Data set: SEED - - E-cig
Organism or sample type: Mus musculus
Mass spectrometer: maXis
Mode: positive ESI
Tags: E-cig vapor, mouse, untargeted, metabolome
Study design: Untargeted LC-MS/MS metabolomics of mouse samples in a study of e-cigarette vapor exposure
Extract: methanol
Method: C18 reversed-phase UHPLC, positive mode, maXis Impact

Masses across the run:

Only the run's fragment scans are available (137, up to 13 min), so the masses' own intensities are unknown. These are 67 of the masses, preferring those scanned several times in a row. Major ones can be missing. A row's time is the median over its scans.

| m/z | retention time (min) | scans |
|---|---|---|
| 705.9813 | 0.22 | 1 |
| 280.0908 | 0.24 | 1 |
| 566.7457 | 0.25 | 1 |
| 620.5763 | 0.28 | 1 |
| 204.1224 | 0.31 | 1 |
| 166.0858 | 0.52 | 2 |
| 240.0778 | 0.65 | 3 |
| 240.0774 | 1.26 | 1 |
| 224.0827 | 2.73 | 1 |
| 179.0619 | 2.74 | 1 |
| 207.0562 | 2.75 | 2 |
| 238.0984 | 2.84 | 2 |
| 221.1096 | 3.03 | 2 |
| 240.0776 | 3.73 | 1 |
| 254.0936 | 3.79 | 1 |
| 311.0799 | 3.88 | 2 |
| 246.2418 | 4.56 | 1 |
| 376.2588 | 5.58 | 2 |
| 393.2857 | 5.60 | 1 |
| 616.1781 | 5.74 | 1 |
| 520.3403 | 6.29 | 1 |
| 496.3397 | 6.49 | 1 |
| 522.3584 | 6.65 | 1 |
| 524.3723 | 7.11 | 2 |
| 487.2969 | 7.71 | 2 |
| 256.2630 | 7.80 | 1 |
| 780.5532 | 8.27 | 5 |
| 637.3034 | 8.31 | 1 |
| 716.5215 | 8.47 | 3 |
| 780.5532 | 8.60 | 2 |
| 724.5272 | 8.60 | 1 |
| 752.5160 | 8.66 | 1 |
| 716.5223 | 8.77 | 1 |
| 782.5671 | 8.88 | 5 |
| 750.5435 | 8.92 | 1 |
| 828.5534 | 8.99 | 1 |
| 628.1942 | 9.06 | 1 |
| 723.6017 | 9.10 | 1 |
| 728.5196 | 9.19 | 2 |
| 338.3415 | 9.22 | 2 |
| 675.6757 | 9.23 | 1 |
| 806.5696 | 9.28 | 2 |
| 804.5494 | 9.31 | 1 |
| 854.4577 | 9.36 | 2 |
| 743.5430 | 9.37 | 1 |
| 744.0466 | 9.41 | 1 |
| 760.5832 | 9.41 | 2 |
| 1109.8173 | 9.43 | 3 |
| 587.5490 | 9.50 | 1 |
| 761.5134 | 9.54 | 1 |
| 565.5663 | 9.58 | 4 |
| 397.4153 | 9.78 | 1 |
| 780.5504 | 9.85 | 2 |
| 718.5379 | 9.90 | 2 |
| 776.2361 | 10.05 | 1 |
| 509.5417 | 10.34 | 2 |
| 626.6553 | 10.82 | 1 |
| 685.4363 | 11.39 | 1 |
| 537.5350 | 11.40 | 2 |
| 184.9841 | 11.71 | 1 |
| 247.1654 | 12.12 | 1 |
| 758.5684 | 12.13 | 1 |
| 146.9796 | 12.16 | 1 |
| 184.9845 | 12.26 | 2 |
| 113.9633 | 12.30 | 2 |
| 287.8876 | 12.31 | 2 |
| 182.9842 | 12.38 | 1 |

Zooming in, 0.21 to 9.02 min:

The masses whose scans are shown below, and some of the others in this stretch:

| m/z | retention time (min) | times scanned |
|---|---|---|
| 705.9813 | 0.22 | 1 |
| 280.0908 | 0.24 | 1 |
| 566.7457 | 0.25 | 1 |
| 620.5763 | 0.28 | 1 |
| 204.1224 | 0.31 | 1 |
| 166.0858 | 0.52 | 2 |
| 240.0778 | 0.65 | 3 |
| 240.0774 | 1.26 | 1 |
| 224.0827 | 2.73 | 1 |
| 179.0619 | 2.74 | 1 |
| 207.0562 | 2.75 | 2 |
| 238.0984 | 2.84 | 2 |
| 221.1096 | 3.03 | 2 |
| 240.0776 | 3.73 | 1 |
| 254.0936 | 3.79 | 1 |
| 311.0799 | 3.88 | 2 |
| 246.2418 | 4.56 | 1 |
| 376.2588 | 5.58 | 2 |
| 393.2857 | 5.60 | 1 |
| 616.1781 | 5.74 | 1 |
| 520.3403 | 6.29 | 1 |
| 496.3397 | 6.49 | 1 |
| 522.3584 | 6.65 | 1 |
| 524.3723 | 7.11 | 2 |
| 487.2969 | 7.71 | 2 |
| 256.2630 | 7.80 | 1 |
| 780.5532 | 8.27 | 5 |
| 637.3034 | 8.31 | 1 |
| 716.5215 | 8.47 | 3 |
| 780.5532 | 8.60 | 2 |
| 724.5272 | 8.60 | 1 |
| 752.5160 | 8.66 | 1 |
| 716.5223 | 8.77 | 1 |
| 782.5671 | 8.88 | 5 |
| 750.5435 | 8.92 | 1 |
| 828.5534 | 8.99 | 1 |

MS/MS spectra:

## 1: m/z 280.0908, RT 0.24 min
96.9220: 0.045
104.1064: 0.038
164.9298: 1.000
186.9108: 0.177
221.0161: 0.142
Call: Composition C8H20NNaO6P+; not identified further. Some main peaks are unassigned, so the spectrum may be mixed.

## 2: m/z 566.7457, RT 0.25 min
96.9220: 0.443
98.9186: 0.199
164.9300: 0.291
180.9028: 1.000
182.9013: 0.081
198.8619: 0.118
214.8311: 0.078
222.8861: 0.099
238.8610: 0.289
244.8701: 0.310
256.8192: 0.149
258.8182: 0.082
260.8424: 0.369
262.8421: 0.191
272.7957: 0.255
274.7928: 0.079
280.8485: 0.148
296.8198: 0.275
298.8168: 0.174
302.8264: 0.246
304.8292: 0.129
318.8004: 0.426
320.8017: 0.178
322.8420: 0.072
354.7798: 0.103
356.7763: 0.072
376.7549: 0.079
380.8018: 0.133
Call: Reads as inorganic or metal-containing ion.

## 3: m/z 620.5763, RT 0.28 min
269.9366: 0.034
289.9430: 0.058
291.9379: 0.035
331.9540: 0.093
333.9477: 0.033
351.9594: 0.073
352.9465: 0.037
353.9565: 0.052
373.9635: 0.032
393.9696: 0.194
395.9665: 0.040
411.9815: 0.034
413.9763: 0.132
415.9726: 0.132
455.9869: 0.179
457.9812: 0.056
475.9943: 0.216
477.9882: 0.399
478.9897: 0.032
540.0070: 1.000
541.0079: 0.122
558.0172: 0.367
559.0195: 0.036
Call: Reads as inorganic or metal-containing ion.

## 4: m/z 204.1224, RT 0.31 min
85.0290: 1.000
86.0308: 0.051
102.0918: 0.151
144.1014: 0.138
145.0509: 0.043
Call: [M]+ of C9H18NO4: Acetylcarnitine, CC(=O)OC(CC(=O)O)C[N+](C)(C)C.
Candidates for C9H18NO4 [M]+, with the chance of each:
Acetylcarnitine, CC(=O)OC(CC(=O)O)C[N+](C)(C)C, p=94%
something else, p=6%
Peaks:
144.1014 C7H14NO2+ (loss of C2H4O2)
102.0918 C5H12NO+ (loss of C4H6O3)
85.0290 C4H5O2+ acylcarnitine marker

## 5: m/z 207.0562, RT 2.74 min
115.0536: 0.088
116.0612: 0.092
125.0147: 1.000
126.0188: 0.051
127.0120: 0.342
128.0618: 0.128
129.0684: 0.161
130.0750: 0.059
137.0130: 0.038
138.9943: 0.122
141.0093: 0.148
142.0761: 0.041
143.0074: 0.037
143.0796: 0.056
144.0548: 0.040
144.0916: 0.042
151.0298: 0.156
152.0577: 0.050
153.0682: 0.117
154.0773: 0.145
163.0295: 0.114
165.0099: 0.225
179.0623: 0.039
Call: Ion formula probably C12H12ClO+. This ion alone may not settle the call.
Peaks:
165.0099 C9H6ClO+ (loss of C3H6)
163.0295 C10H8Cl+ (loss of C2H4O)
153.0682 C12H9+
151.0298 C9H8Cl+ (loss of C3H4O)
141.0093 C7H6ClO+ (loss of C5H6)
138.9943 C7H4ClO+ (loss of C5H8)
129.0684 C10H9+ (loss of C2H3ClO)
125.0147 C7H6Cl+ (loss of C5H6O)
115.0536 C9H7+ (loss of C3H5ClO)

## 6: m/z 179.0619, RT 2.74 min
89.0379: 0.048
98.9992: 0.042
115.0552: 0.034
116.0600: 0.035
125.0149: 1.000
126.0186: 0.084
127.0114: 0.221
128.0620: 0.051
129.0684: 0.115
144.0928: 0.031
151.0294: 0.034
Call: Composition C11H12Cl+; not identified further. Possibly formed in the source.
Peaks:
129.0684 C10H9+ (loss of CH3Cl)
125.0149 C7H6Cl+ (loss of C4H6)
98.9992 C5H4Cl+ (loss of C6H8)
89.0379 C7H5+ (loss of C4H7Cl)

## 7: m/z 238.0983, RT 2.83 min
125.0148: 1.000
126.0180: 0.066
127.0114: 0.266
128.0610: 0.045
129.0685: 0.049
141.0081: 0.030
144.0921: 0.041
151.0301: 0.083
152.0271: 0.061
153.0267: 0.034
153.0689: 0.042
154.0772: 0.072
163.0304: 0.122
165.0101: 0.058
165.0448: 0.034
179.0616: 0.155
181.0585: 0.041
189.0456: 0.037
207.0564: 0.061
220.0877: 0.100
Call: [M+H]+ of C13H16ClNO, probably Ketamine, CNC1(c2ccccc2Cl)CCCCC1=O. Likely class: Benzene and substituted derivatives.
Candidates for C13H16ClNO [M+H]+, with the chance of each:
Ketamine, CNC1(c2ccccc2Cl)CCCCC1=O, p=85%
1-(2-chlorophenyl)-2-methyliminocyclohexan-1-ol, CN=C1CCCCC1(O)c1ccccc1Cl, p=5%
something else, p=10%
Peaks:
220.0877 C13H15ClN+ (loss of H2O)
207.0564 C12H12ClO+ (loss of CH5N)
179.0616 C11H12Cl+ (loss of C2H5NO)
165.0101 C9H6ClO+ (loss of C4H11N)
163.0304 C10H8Cl+ (loss of C3H9NO)
152.0271 C8H7ClN+ (loss of C5H10O)
151.0301 C9H8Cl+ (loss of C4H9NO)
129.0685 C10H9+ (loss of C3H8ClNO)
125.0148 C7H6Cl+ chlorobenzyl

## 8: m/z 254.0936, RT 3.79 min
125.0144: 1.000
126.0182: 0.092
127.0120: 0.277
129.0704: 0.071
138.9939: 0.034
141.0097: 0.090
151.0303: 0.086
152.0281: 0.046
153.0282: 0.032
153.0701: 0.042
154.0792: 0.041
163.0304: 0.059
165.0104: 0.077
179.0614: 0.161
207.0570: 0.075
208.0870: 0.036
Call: Composition C13H17ClNO2+; not identified further.
Peaks:
207.0570 C12H12ClO+ (loss of CH5NO)
179.0614 C11H12Cl+ (loss of C2H5NO2)
165.0104 C9H6ClO+ (loss of C4H11NO)
163.0304 C10H8Cl+ (loss of C3H9NO2)
153.0701 C12H9+
151.0303 C9H8Cl+ (loss of C4H9NO2)
141.0097 C7H6ClO+ (loss of C6H11NO)
129.0704 C10H9+ (loss of C3H8ClNO2)
125.0144 C7H6Cl+ (loss of C6H11NO2)

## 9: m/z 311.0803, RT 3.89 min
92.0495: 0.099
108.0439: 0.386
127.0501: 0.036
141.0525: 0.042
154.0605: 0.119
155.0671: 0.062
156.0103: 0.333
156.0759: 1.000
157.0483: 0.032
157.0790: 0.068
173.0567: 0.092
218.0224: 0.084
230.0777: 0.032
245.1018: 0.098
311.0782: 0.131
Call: [M+H]+ of C12H14N4O4S, probably Sulfadimethoxine, COc1cc(NS(=O)(=O)c2ccc(N)cc2)nc(OC)n1.
Candidates for C12H14N4O4S [M+H]+, with the chance of each:
Sulfadimethoxine, COc1cc(NS(=O)(=O)c2ccc(N)cc2)nc(OC)n1, p=79%
sulphamoprine, COc1cc(OC)nc(NS(=O)(=O)c2ccc(N)cc2)n1, p=9%
Sulfadoxine, COc1ncnc(NS(=O)(=O)c2ccc(N)cc2)c1OC, p=5%
something else, p=7%
Peaks:
311.0782 C12H15N4O4S+ (precursor)
245.1018 C12H13N4O2+ (loss of H2O2S)
218.0224 C6H8N3O4S+ (loss of C6H7N)
156.0759 C6H10N3O2+ (loss of C6H5NO2S)
156.0103 C6H6NO2S+ (loss of C6H9N3O2)
154.0605 C6H8N3O2+ (loss of C6H7NO2S)
108.0439 C6H6NO+
92.0495 C6H6N+

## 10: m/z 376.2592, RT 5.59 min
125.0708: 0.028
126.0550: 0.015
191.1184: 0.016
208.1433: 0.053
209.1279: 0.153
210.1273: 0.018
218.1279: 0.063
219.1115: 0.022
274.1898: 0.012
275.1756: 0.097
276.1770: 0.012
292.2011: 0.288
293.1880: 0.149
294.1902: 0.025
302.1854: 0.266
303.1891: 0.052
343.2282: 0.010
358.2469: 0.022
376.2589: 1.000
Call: [M+H]+ of C21H33N3O3, probably CC(C)(C)C(=O)Nc1cc(NC(=O)C(C)(C)C)cc(NC(=O)C(C)(C)C)c1.
Candidates for C21H33N3O3 [M+H]+, with the chance of each:
CC(C)(C)C(=O)Nc1cc(NC(=O)C(C)(C)C)cc(NC(=O)C(C)(C)C)c1, p=71%
something else, p=29%
Peaks:
376.2589 C21H34N3O3+ (precursor)
358.2469 C21H32N3O2+ (loss of H2O)
302.1854 C17H24N3O2+ (loss of C4H10O)
292.2011 C16H26N3O2+ (loss of C5H8O)
275.1756 C16H23N2O2+ (loss of C5H11NO)
274.1898 C16H24N3O+ (loss of C5H10O2)
219.1115 C12H15N2O2+ (loss of C9H19NO)
218.1279 C12H16N3O+ (loss of C9H18O2)
209.1279 C11H17N2O2+ (loss of C10H17NO)
208.1433 C11H18N3O+ (loss of C10H16O2)
191.1184 C11H15N2O+ (loss of C10H19NO2)
126.0550 C6H8NO2+
125.0708 C6H9N2O+

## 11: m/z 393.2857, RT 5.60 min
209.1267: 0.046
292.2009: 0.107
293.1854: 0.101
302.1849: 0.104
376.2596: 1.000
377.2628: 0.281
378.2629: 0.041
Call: Appears at about the same time as scan 10, and the two masses fit one molecule, C21H33N3O3, as [M+H]+ there and [M+NH4]+ here. [M+NH4]+ of C21H33N3O3; best candidate, uncertain: CC(C)(C)C(=O)Nc1cc(NC(=O)C(C)(C)C)cc(NC(=O)C(C)(C)C)c1. Likely class: Benzene and substituted derivatives.
Candidates for C21H33N3O3 [M+NH4]+, with the chance of each:
CC(C)(C)C(=O)Nc1cc(NC(=O)C(C)(C)C)cc(NC(=O)C(C)(C)C)c1, p=67%
N-[3,5-bis(2-methylbutanoylamino)phenyl]-2-methylbutanamide, CCC(C)C(=O)Nc1cc(NC(=O)C(C)CC)cc(NC(=O)C(C)CC)c1, p=5%
something else, p=28%
Peaks:
376.2596 C21H34N3O3+ (loss of NH3)
293.1854 C16H25N2O3+ (loss of C5H12N2)
292.2009 C16H26N3O2+ (loss of C5H11NO)
209.1267 C11H17N2O2+ (loss of C10H20N2O)

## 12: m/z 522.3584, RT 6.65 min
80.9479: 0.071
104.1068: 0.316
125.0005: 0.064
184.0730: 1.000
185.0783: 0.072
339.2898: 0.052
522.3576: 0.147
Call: Composition C26H53NO7P+; not identified further.
Peaks:
522.3576 C26H53NO7P+ (precursor)
339.2898 C21H39O3+ (loss of C5H14NO4P)
184.0730 C5H15NO4P+
125.0005 C2H6O4P+
104.1068 C5H14NO+

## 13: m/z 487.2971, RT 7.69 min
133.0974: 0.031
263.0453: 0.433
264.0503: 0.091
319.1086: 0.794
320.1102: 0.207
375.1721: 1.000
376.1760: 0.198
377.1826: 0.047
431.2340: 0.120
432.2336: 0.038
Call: [M+H]+ of C29H43O4P; best candidate, uncertain: CC(C)(C)c1cc2c(c(C(C)(C)C)c1)OP(=O)(O)Oc1c(cc(C(C)(C)C)cc1C(C)(C)C)C2.
Candidates for C29H43O4P [M+H]+, with the chance of each:
CC(C)(C)c1cc2c(c(C(C)(C)C)c1)OP(=O)(O)Oc1c(cc(C(C)(C)C)cc1C(C)(C)C)C2, p=58%
something else, p=42%
Peaks:
431.2340 C25H36O4P+ (loss of C4H8)
375.1721 C21H28O4P+ (loss of C8H16)
319.1086 C17H20O4P+ (loss of C12H24)
263.0453 C13H12O4P+

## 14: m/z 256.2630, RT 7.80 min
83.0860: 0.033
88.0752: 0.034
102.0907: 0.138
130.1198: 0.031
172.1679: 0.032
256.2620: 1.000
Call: C16H34NO+; most likely C16H33NO as [M+H]+. No structure assigned.
Candidates for C16H33NO [M+H]+, with the chance of each:
Palmitamide, CCCCCCCCCCCCCCCC(N)=O, p=23%
something else, p=77%
Peaks:
256.2620 C16H34NO+ (precursor)
172.1679 C10H22NO+ (loss of C6H12)
102.0907 C5H12NO+ (loss of C11H22)
88.0752 C4H10NO+ (loss of C12H24)
83.0860 C6H11+ (loss of C10H23NO)

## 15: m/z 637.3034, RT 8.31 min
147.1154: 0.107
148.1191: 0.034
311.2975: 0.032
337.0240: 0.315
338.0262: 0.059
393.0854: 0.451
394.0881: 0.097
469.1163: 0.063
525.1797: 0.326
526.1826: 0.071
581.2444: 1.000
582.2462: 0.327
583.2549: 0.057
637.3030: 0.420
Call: Ion formula probably C33H51O8P2+.
Candidates for C33H50O8P2 [M+H]+, with the chance of each:
CC(C)(C)c1ccc(OP2(=O)OCC3(CO2)COP(=O)(Oc2ccc(C(C)(C)C)cc2C(C)(C)C)OC3)c(C(C)(C)C)c1, p=47%
something else, p=53%
Peaks:
637.3030 C33H51O8P2+ (precursor)
583.2549 C29H45O8P2+ (loss of C4H6)
581.2444 C29H43O8P2+ (loss of C4H8)
525.1797 C25H35O8P2+ (loss of C8H16)
469.1163 C21H27O8P2+ (loss of C12H24)
393.0854 C15H23O8P2+
147.1154 C11H15+

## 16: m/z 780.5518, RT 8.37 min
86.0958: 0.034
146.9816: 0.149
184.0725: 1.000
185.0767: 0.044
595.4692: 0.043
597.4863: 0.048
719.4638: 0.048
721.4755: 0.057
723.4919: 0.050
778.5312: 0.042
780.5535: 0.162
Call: C44H79NO8P+; most likely C44H78NO8P as [M+H]+. No structure assigned.
Peaks:
780.5535 C44H79NO8P+ (precursor)
723.4919 C41H72O8P+ (loss of C3H7N)
721.4755 C41H70O8P+ (loss of C3H9N)
184.0725 C5H15NO4P+

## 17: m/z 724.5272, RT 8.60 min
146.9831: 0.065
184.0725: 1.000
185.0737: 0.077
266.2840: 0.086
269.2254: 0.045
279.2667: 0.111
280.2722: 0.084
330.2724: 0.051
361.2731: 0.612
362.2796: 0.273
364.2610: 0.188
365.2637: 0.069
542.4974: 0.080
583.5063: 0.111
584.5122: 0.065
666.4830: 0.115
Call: Composition C41H75NO7P+; not identified further.
Peaks:
666.4830 C38H69NO6P+ (loss of C3H6O)
584.5122 C35H71NO3P+ (loss of C6H4O4)
583.5063 C39H67O3+ (loss of C2H8NO4P)
362.2796 C19H41NO3P+
361.2731 C23H37O3+
279.2667 C19H35O+
269.2254 C20H29+
266.2840 C18H36N+
184.0725 C5H15NO4P+
146.9831 C4H4O4P+

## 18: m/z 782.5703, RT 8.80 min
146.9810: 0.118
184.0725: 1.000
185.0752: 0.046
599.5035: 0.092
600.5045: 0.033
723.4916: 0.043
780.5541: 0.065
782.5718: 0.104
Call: Tentative: PC 34:1 (C42H82NO8P, [M+Na]+).
Peaks:
782.5718 C42H82NNaO8P+ (precursor)
723.4916 C39H73NaO8P+ (loss of C3H9N)
146.9810 C2H5NaO4P+

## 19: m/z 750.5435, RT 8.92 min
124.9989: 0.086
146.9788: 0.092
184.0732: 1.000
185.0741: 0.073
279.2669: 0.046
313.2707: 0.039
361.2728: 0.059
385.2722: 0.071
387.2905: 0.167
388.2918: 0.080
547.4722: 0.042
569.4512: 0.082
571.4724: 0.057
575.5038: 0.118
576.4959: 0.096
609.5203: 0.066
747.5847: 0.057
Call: Composition C43H77NO7P+; not identified further.
Peaks:
576.4959 C36H66NO4+ (loss of C7H11O3P)
575.5038 C37H67O4+ (loss of C6H10NO3P)
571.4724 C37H63O4+ (loss of C6H14NO3P)
547.4722 C35H63O4+
361.2728 C23H37O3+
279.2669 C19H35O+
184.0732 C5H15NO4P+
124.9989 C2H6O4P+

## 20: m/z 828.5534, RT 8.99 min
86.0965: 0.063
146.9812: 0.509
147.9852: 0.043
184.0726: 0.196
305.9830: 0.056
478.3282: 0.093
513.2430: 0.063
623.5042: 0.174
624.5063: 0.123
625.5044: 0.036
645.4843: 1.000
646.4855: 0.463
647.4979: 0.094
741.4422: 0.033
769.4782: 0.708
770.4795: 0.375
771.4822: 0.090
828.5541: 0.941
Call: Composition C46H80NNaO8P+; not identified further.
Peaks:
828.5541 C46H80NNaO8P+ (precursor)
769.4782 C43H71NaO8P+ (loss of C3H9N)
146.9812 C2H5NaO4P+
86.0965 C5H12N+

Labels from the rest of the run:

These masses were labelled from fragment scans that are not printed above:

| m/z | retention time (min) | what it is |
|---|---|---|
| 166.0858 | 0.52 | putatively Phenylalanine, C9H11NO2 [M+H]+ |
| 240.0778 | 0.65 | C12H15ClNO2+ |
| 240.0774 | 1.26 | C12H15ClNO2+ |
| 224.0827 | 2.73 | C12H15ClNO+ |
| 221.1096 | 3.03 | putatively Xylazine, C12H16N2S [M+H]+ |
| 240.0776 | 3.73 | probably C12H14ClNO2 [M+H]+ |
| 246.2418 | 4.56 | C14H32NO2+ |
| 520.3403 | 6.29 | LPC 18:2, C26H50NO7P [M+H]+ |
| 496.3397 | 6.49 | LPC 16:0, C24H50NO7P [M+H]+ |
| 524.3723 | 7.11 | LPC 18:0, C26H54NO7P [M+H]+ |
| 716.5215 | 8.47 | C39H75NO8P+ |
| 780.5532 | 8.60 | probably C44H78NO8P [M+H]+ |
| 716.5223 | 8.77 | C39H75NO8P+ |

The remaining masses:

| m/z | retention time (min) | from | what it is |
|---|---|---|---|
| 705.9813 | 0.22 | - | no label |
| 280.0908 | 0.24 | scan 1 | probably C8H20NNaO6P+ (the spectrum may be mixed) |
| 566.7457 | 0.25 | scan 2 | probably an inorganic or metal-containing ion |
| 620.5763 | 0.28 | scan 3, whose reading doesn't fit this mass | no label |
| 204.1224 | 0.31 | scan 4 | Acetylcarnitine, C9H18NO4 [M]+ |
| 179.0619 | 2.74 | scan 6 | C11H12Cl+ |
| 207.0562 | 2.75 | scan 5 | tentatively C12H12ClO+ |
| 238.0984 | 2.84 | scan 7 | likely Ketamine, C13H16ClNO [M+H]+ |
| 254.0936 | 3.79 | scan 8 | C13H17ClNO2+ |
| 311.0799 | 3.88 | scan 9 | likely Sulfadimethoxine, C12H14N4O4S [M+H]+, often an added standard |
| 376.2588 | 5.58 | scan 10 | likely CC(C)(C)C(=O)Nc1cc(NC(=O)C(C)(C)C)cc(NC(=O)C(C)(C)C)c1, C21H33N3O3 [M+H]+, usually a lab contaminant |
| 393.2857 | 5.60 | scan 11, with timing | probably [M+NH4]+ of the molecule that gives 376.2588 (C21H33N3O3), usually a lab contaminant |
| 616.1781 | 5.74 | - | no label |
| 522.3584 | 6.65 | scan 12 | C26H53NO7P+ |
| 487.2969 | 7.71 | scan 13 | tentatively CC(C)(C)c1cc2c(c(C(C)(C)C)c1)OP(=O)(O)Oc1c(cc(C(C)(C)C)cc1C(C)(C)C)C2, C29H43O4P [M+H]+, usually a lab contaminant |
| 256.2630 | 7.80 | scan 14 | probably C16H33NO [M+H]+ |
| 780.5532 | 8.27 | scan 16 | probably C44H78NO8P [M+H]+ |
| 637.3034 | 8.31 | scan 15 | tentatively C33H51O8P2+ |
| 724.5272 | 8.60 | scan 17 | C41H75NO7P+ |
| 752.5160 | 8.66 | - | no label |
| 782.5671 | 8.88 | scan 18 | tentatively PC 34:1 or an isomer, C42H82NO8P [M+Na]+ |
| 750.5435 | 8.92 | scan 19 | C43H77NO7P+ |
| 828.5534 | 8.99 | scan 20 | C46H80NNaO8P+ |

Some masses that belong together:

- At 5.58 min, 2 masses probably come from one molecule, likely CC(C)(C)C(=O)Nc1cc(NC(=O)C(C)(C)C)cc(NC(=O)C(C)(C)C)c1 (C21H33N3O3), usually a lab contaminant: 376.2588 [M+H]+ and 393.2857 [M+NH4]+.